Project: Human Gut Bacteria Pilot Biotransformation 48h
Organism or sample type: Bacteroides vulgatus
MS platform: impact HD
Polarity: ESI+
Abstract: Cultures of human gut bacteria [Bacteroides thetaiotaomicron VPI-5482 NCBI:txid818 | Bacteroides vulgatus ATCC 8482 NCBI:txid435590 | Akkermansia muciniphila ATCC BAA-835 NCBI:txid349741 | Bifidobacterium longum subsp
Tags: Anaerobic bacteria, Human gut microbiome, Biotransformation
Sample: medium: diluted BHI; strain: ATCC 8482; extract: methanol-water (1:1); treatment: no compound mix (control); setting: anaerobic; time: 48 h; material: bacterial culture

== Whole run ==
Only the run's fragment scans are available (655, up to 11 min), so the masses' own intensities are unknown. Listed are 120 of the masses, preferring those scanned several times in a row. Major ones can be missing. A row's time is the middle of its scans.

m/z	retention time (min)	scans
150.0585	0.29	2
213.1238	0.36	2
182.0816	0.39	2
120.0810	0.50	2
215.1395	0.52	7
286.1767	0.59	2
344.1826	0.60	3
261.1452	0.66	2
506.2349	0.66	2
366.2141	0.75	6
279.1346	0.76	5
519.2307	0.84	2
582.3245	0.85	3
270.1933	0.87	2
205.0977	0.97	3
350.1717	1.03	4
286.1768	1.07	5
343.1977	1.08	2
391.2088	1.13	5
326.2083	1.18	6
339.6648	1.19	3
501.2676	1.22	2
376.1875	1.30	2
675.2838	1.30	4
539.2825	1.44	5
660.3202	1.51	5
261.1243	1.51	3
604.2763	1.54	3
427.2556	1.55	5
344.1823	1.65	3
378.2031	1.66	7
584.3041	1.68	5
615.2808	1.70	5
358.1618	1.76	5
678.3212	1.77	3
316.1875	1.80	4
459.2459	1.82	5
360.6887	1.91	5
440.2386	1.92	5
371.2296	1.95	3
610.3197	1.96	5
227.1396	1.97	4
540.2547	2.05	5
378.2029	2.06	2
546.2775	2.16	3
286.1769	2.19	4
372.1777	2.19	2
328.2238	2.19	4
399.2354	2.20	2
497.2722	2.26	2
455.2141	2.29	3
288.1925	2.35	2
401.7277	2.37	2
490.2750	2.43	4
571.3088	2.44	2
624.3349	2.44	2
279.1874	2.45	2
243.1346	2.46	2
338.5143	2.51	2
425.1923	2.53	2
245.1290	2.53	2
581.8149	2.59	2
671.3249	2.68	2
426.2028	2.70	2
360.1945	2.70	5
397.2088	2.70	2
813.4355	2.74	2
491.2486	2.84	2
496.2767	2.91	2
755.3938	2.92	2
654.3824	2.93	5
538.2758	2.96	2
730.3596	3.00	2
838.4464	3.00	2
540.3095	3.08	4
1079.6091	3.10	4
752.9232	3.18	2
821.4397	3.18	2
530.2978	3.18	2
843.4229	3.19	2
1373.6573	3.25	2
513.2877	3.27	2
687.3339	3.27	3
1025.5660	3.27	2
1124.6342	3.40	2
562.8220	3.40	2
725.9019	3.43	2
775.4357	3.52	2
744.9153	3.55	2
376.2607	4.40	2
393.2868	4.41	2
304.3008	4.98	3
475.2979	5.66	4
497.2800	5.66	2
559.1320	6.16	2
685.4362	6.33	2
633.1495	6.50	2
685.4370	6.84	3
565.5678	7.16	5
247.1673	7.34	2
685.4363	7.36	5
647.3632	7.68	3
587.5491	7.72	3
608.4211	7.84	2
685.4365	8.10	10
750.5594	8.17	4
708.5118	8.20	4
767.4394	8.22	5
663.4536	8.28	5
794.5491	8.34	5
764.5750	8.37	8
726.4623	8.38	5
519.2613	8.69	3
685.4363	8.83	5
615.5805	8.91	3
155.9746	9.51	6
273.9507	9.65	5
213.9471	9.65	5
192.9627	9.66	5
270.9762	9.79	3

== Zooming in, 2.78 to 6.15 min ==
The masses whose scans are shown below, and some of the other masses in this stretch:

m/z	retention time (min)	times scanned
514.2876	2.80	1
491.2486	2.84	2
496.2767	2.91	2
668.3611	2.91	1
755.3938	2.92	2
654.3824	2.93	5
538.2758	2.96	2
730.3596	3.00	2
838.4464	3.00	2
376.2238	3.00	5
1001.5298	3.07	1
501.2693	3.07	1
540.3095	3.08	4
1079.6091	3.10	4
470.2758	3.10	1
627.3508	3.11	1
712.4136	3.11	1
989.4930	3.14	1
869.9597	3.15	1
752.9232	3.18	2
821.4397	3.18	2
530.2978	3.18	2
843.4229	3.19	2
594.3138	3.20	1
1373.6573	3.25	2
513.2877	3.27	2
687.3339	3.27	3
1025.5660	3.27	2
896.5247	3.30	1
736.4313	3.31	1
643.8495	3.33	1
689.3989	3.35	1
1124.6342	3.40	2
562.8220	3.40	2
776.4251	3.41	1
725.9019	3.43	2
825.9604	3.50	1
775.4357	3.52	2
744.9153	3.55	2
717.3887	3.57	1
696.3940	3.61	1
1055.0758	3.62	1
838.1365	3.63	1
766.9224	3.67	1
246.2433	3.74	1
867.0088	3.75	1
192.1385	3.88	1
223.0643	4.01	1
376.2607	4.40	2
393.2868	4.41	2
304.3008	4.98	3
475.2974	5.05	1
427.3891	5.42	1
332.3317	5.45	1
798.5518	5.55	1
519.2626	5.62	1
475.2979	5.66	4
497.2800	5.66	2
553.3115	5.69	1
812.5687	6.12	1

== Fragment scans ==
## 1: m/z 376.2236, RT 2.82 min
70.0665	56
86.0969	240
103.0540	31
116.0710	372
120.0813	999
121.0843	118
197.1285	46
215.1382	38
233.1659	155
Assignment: Tentatively Leu-Phe-Pro, CC(C)CC(N)C(=O)NC(Cc1ccccc1)C(=O)N1CCCC1C(=O)O or a related isomer (C20H29N3O4, [M+H]+).
Chance of each structure for C20H29N3O4 [M+H]+: Leu-Phe-Pro, CC(C)CC(N)C(=O)NC(Cc1ccccc1)C(=O)N1CCCC1C(=O)O (0.25); Ile-Phe-Pro, CCC(C)C(N)C(=O)NC(Cc1ccccc1)C(=O)N1CCCC1C(=O)O (0.09); Phe-Leu-Pro, CC(C)CC(NC(=O)C(N)Cc1ccccc1)C(=O)N1CCCC1C(=O)O (0.04); Phe-Ile-Pro, CCC(C)C(NC(=O)C(N)Cc1ccccc1)C(=O)N1CCCC1C(=O)O (0.04); something else (0.58)
Assigned peaks: 86.0969 C5H12N+; 116.0710 C5H10NO2+; 120.0813 C8H10N+; 197.1285 C10H17N2O2+; 233.1659 C14H21N2O+

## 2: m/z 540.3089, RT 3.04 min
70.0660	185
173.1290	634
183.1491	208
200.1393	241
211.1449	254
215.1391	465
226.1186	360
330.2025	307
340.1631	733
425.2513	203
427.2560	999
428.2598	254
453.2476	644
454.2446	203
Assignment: Small ions: 70.0660 C4H8N+.

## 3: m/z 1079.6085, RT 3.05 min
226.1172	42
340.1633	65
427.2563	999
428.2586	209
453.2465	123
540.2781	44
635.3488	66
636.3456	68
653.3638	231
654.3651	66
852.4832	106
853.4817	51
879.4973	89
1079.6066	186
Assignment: Likely formula C49H82N12O15 ([M+H]+, ion C49H83N12O15+). Likely class: Polypeptides. A better scan would help confirm this.
Chance of each structure for C49H82N12O15 [M+H]+: CCC(C)C(NC(=O)C(N)CC(N)=O)C(=O)N1CCCC1C(=O)N1CCCC1C(=O)NC(CC(C)C)C(=O)NC(C(=O)NC(CCC(N)=O)C(=O)NC(C(=O)N1CCCC1C(=O)NC(C(=O)O)C(C)C)C(C)O)C(C)O (0.28); something else (0.72)

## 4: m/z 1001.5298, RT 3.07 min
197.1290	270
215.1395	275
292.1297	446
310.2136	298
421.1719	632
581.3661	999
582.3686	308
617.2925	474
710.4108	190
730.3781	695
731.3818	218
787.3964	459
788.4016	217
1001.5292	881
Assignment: Likely formula C47H72N10O14 ([M+H]+, ion C47H73N10O14+).
Chance of each structure for C47H72N10O14 [M+H]+: CC(C)CC(NC(=O)C(NC(=O)C1CCCN1C(=O)C(CCC(=O)O)NC(=O)C(CCC(N)=O)NC(=O)C(N)Cc1ccc(O)cc1)C(C)C)C(=O)NCC(=O)N1CCCC1C(=O)NC(C(=O)O)C(C)C (0.37); something else (0.63)
Assigned peaks: 197.1290 C10H17N2O2+; 215.1395 C10H19N2O3+; 310.2136 C16H28N3O3+; 1001.5292 C47H73N10O14+ precursor

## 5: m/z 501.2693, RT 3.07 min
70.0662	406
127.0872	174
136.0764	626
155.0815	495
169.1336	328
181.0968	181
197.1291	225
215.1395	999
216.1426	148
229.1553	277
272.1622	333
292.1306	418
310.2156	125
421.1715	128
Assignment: Likely formula C21H36N6O8 ([M+H]+, ion C21H37N6O8+). A better scan would help confirm this.
Assigned peaks: 70.0662 C4H8N+; 127.0872 C6H11N2O+; 136.0764 C8H10NO+; 155.0815 C7H11N2O2+; 169.1336 C9H17N2O+; 181.0968 C9H13N2O2+; 197.1291 C10H17N2O2+; 215.1395 C10H19N2O3+; 229.1553 C11H21N2O3+; 272.1622 C12H22N3O4+; 292.1306 C14H18N3O4+

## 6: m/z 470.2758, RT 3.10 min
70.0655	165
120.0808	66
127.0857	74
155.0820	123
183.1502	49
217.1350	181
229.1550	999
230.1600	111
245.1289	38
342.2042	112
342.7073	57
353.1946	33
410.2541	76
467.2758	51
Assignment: Small ions: 155.0820 C7H11N2O2+, 120.0808 C8H10N+, 70.0655 C4H8N+.

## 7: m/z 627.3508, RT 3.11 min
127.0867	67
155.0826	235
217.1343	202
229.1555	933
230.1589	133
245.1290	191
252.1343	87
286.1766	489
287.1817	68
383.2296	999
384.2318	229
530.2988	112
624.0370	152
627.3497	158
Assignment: [M+H]+ of C32H46N6O7; probably Isoleucine, L-prolyl-phenylalanyl-prolylglycyl-prolyl-, CCC(C)C(NC(=O)C1CCCN1C(=O)CNC(=O)C1CCCN1C(=O)C(Cc1ccccc1)NC(=O)C1CCCN1)C(=O)O or a near isomer. Likely class: Polypeptides.
Assigned peaks: 127.0867 C6H11N2O+; 155.0826 C7H11N2O2+; 217.1343 C13H17N2O+; 229.1555 C11H21N2O3+; 245.1290 C14H17N2O2+; 252.1343 C12H18N3O3+; 286.1766 C13H24N3O4+; 383.2296 C18H31N4O5+; 530.2988 C27H40N5O6+ (loss of C5H7NO); 627.3497 C32H47N6O7+ precursor

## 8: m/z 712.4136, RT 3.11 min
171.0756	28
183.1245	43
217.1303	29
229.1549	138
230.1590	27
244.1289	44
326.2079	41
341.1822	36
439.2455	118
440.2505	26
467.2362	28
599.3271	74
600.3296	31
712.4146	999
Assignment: Unknown.

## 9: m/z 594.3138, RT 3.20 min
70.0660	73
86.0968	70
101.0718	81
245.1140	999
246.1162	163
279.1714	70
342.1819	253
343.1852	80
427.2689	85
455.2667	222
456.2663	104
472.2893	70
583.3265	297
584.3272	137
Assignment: Small ions: 101.0718 C4H9N2O+, 86.0968 C5H12N+, 70.0660 C4H8N+.

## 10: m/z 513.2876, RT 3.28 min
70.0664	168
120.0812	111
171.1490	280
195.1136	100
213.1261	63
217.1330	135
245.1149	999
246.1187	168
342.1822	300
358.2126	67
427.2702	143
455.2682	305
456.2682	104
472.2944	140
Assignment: Small ions: 120.0812 C8H10N+.

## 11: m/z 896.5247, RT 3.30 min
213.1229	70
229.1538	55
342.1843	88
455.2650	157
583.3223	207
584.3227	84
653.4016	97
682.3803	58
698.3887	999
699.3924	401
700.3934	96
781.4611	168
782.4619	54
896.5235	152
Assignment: Ion formula probably C45H70N9O10+.

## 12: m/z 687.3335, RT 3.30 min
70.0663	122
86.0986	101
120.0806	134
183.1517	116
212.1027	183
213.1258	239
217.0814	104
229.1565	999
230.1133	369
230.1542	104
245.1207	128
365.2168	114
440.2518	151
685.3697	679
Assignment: Small ions: 120.0806 C8H10N+.

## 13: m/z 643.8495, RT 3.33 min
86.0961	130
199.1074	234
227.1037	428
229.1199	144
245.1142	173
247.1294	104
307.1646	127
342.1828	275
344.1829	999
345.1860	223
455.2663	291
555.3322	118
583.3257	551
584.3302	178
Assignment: Small ions: 86.0961 C5H12N+.

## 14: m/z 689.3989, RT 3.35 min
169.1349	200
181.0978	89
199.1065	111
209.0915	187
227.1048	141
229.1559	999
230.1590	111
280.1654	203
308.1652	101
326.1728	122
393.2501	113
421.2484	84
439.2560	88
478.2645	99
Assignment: Small ions: 169.1349 C9H17N2O+.

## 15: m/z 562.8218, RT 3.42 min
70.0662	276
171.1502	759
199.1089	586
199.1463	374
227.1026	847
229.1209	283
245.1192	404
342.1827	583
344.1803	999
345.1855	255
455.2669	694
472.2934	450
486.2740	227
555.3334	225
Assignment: Small ions: 171.1502 C9H19N2O+, 70.0662 C4H8N+.

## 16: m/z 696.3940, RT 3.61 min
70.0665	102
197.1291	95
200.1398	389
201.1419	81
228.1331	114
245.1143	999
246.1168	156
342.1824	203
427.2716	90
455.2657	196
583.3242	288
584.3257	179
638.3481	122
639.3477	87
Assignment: Unassigned.

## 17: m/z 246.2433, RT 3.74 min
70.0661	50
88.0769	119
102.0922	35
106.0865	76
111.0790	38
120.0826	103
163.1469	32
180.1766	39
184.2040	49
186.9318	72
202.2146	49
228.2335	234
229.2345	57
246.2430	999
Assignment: Ion formula C14H32NO2+; adduct and structure open. A better scan would help confirm this.

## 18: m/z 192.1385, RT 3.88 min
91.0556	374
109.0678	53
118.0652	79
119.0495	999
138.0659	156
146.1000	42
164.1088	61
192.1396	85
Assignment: Ion formula C12H18NO+; adduct and structure open. Likely class: Benzene and substituted derivatives. A better scan would help confirm this.
Assigned peaks: 118.0652 C8H8N+ (loss of C4H10O); 119.0495 C8H7O+ (loss of C4H11N); 192.1396 C12H18NO+ precursor

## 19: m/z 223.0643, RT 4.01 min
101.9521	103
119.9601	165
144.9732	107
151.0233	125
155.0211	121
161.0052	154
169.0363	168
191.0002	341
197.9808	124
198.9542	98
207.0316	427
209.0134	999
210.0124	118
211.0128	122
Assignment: Likely iron adduct ion: FeC8H18NONa+. A better scan would help confirm this.

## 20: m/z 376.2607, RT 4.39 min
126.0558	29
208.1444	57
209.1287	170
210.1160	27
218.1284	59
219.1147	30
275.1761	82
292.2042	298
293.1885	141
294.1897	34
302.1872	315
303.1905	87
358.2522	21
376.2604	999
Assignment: Likely CC(C)(C)C(=O)Nc1cc(NC(=O)C(C)(C)C)cc(NC(=O)C(C)(C)C)c1 (C21H33N3O3, [M+H]+). Likely class: Benzene and substituted derivatives.
Chance of each structure for C21H33N3O3 [M+H]+: CC(C)(C)C(=O)Nc1cc(NC(=O)C(C)(C)C)cc(NC(=O)C(C)(C)C)c1 (0.70); something else (0.30)
Assigned peaks: 126.0558 C6H8NO2+; 208.1444 C11H18N3O+; 209.1287 C11H17N2O2+; 218.1284 C12H16N3O+; 275.1761 C16H23N2O2+; 293.1885 C19H23N3+•; 302.1872 C17H24N3O2+ (loss of C4H10O); 376.2604 C21H34N3O3+ precursor

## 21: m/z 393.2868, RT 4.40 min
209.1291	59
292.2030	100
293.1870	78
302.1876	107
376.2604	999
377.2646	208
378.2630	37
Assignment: Appears at about the same time as scan 20, and the two masses fit one molecule, C21H33N3O3, as [M+H]+ there and [M+NH4]+ here. Tentatively CC(C)(C)C(=O)Nc1cc(NC(=O)C(C)(C)C)cc(NC(=O)C(C)(C)C)c1 (C21H33N3O3, [M+NH4]+). Likely class: Benzene and substituted derivatives.
Chance of each structure for C21H33N3O3 [M+NH4]+: CC(C)(C)C(=O)Nc1cc(NC(=O)C(C)(C)C)cc(NC(=O)C(C)(C)C)c1 (0.67); N-[3,5-bis(2-methylbutanoylamino)phenyl]-2-methylbutanamide, CCC(C)C(=O)Nc1cc(NC(=O)C(C)CC)cc(NC(=O)C(C)CC)c1 (0.05); something else (0.28)
Assigned peaks: 209.1291 C11H17N2O2+; 292.2030 C16H26N3O2+; 293.1870 C16H25N2O3+; 302.1876 C19H26O3+•; 376.2604 C21H34N3O3+ (loss of NH3)

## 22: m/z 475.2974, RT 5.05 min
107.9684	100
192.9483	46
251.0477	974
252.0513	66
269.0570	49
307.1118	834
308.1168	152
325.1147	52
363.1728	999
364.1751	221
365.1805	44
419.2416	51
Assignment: Likely formula C28H43O4P ([M+H]+, ion C28H44O4P+). Likely class: Organic phosphoric acids and derivatives.
Assigned peaks: 251.0477 C12H12O4P+; 307.1118 C16H20O4P+; 363.1728 C20H28O4P+

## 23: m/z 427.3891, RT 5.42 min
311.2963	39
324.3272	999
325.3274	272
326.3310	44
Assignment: Tentatively carboxymethyl-dimethyl-[3-(octadecanoylamino)propyl]azanium, CCCCCCCCCCCCCCCCCC(=O)NCCC[N+](C)(C)CC(=O)[O-] or a related isomer (C25H50N2O3, [M+H]+).
Assigned peaks: 324.3272 C21H42NO+

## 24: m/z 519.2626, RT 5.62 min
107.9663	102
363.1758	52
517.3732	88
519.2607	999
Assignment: Ion formula probably C24H40N4NaO5S+. Another ion of the same compound would help confirm this.

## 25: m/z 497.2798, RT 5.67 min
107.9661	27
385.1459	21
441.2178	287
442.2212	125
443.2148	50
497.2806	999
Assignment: Tentatively Cc1c(C)c(S(=O)(=O)NC(N)=NCCCC(N)C(=O)OC(C)(C)C)c(C)c2c1OC(C)(C)CC2 (C24H40N4O5S, [M+H]+). A better scan would help confirm this.
Chance of each structure for C24H40N4O5S [M+H]+: Cc1c(C)c(S(=O)(=O)NC(N)=NCCCC(N)C(=O)OC(C)(C)C)c(C)c2c1OC(C)(C)CC2 (0.62); something else (0.38)
Assigned peaks: 441.2178 C20H33N4O5S+ (loss of C4H8); 497.2806 C24H41N4O5S+ precursor

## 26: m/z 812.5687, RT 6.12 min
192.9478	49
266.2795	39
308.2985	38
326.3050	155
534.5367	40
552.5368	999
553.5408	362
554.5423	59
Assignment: Likely formula C41H82NO12P ([M+H]+, ion C41H83NO12P+).
Assigned peaks: 326.3050 C20H40NO2+; 552.5368 C35H70NO3+

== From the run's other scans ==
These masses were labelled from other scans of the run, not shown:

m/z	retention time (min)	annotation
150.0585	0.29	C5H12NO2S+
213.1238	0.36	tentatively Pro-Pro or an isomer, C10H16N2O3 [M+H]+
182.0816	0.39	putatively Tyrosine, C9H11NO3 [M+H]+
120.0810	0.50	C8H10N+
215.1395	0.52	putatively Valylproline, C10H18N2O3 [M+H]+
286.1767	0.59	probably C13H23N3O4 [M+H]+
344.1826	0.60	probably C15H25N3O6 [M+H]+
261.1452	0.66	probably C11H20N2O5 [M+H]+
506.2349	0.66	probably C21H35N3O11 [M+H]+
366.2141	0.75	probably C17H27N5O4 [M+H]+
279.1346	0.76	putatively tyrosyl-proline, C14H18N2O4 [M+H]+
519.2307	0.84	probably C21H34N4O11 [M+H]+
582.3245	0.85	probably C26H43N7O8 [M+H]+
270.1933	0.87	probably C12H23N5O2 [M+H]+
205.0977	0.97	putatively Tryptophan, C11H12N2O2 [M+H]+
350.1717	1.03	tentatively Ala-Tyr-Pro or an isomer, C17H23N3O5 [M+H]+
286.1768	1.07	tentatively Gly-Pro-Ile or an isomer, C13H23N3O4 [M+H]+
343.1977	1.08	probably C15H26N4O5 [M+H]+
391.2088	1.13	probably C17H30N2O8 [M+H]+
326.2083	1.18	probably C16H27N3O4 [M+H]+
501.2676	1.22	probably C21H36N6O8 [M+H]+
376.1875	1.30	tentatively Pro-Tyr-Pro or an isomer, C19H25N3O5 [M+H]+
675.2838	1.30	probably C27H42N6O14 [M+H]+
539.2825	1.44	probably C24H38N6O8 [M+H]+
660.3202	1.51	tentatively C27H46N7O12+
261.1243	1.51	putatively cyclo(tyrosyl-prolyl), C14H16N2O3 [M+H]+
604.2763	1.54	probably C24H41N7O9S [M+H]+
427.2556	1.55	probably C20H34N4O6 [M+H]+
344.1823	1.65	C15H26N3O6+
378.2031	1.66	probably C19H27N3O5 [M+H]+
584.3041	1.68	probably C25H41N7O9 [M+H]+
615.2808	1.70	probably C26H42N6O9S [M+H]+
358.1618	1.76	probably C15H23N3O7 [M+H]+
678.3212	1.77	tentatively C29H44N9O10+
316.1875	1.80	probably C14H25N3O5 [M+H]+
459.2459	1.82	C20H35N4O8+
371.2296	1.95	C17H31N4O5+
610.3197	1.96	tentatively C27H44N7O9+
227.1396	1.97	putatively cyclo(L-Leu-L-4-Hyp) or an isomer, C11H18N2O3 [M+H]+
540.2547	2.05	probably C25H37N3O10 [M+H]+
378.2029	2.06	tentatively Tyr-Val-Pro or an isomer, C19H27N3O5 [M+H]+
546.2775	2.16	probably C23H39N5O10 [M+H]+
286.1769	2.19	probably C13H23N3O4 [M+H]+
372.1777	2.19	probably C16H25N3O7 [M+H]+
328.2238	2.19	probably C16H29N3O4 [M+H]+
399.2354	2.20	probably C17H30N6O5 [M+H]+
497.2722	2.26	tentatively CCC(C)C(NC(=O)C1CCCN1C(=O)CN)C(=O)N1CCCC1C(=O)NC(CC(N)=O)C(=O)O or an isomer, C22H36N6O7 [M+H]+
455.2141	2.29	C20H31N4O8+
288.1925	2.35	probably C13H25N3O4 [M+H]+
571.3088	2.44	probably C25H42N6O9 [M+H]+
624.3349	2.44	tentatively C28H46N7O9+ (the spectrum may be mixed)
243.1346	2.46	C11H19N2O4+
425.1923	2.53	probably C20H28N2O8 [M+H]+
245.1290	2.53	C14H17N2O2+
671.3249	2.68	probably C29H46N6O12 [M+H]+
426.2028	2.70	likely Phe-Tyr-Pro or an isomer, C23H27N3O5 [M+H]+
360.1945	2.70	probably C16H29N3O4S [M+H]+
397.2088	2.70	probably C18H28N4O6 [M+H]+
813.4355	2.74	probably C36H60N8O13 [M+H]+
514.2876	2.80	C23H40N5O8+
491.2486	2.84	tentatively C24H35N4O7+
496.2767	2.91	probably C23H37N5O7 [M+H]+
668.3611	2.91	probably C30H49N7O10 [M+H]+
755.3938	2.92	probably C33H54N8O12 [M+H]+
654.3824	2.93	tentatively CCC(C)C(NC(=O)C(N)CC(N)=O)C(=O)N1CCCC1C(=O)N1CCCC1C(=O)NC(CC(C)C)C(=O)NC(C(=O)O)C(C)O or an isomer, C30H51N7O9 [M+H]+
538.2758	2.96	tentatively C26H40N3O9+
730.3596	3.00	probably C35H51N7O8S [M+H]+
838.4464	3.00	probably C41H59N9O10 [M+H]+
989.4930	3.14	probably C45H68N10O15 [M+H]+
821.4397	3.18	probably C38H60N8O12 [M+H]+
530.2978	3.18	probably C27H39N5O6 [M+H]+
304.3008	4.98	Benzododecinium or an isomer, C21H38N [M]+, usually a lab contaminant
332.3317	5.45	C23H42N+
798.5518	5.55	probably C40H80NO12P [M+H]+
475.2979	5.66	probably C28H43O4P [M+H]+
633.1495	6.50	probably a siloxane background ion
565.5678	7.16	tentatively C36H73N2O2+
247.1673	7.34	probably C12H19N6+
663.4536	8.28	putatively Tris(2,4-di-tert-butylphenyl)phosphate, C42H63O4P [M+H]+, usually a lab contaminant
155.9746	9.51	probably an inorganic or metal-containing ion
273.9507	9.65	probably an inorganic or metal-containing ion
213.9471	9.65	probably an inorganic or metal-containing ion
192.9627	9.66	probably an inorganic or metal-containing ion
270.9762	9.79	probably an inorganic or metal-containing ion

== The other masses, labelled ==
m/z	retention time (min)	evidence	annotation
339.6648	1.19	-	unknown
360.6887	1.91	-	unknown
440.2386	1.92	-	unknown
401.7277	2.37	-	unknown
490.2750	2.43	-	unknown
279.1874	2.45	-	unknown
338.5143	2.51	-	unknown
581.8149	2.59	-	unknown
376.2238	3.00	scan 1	tentatively Leu-Phe-Pro or an isomer, C20H29N3O4 [M+H]+
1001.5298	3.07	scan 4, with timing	probably C47H72N10O14 [M+H]+, though it may just be [2M+H]+ of the molecule that gives 501.2693 (C21H36N6O8)
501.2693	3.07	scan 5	probably C21H36N6O8 [M+H]+
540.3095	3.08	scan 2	unknown
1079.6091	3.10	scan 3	probably C49H82N12O15 [M+H]+
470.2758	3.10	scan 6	unknown
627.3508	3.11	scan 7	likely Isoleucine, L-prolyl-phenylalanyl-prolylglycyl-prolyl- or an isomer, C32H46N6O7 [M+H]+
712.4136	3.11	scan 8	unknown
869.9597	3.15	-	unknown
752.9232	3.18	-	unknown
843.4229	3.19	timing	probably [M+Na]+ of the molecule that gives 821.4397 (C38H60N8O12)
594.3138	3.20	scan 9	unknown
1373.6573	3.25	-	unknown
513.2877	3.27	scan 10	unknown
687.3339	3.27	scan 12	unknown
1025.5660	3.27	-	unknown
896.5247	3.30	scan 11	tentatively C45H70N9O10+
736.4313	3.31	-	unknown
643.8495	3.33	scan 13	unknown
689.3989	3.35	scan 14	unknown
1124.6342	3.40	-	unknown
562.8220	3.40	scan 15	unknown
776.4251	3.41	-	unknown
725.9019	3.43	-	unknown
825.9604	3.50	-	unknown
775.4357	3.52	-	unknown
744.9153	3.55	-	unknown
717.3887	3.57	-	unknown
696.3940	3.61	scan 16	unknown
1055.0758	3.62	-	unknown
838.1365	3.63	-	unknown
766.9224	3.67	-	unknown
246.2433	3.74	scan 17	probably C14H32NO2+
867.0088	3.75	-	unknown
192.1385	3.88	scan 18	probably C12H18NO+
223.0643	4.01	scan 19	probably an iron adduct ion
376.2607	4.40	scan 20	likely CC(C)(C)C(=O)Nc1cc(NC(=O)C(C)(C)C)cc(NC(=O)C(C)(C)C)c1, C21H33N3O3 [M+H]+, usually a lab contaminant
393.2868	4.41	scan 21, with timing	probably [M+NH4]+ of the molecule that gives 376.2607 (C21H33N3O3), usually a lab contaminant
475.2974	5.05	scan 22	probably C28H43O4P [M+H]+
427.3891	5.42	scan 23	tentatively carboxymethyl-dimethyl-[3-(octadecanoylamino)propyl]azanium or an isomer, C25H50N2O3 [M+H]+, usually a lab contaminant
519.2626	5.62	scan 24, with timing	probably [M+Na]+ of the molecule that gives 497.2800 (C24H40N4O5S)
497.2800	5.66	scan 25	tentatively Cc1c(C)c(S(=O)(=O)NC(N)=NCCCC(N)C(=O)OC(C)(C)C)c(C)c2c1OC(C)(C)CC2, C24H40N4O5S [M+H]+
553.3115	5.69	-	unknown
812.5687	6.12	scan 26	probably C41H82NO12P [M+H]+
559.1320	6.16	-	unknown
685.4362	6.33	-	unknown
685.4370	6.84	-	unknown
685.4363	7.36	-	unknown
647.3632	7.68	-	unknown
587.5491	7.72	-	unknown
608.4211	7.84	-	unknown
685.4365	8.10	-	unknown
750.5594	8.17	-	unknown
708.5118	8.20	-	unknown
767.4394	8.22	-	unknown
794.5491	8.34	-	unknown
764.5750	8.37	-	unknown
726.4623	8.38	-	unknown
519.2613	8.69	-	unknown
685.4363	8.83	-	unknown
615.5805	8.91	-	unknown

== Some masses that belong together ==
- At 3.18 min, 2 masses probably come from one molecule, C38H60N8O12: 821.4397 [M+H]+ and 843.4229 [M+Na]+.
- At 4.40 min, 2 masses probably come from one molecule, likely CC(C)(C)C(=O)Nc1cc(NC(=O)C(C)(C)C)cc(NC(=O)C(C)(C)C)c1 (C21H33N3O3), usually a lab contaminant: 376.2607 [M+H]+ and 393.2868 [M+NH4]+.
- At 5.66 min, 2 masses probably come from one molecule, tentatively Cc1c(C)c(S(=O)(=O)NC(N)=NCCCC(N)C(=O)OC(C)(C)C)c(C)c2c1OC(C)(C)CC2 (C24H40N4O5S): 497.2800 [M+H]+ and 519.2626 [M+Na]+.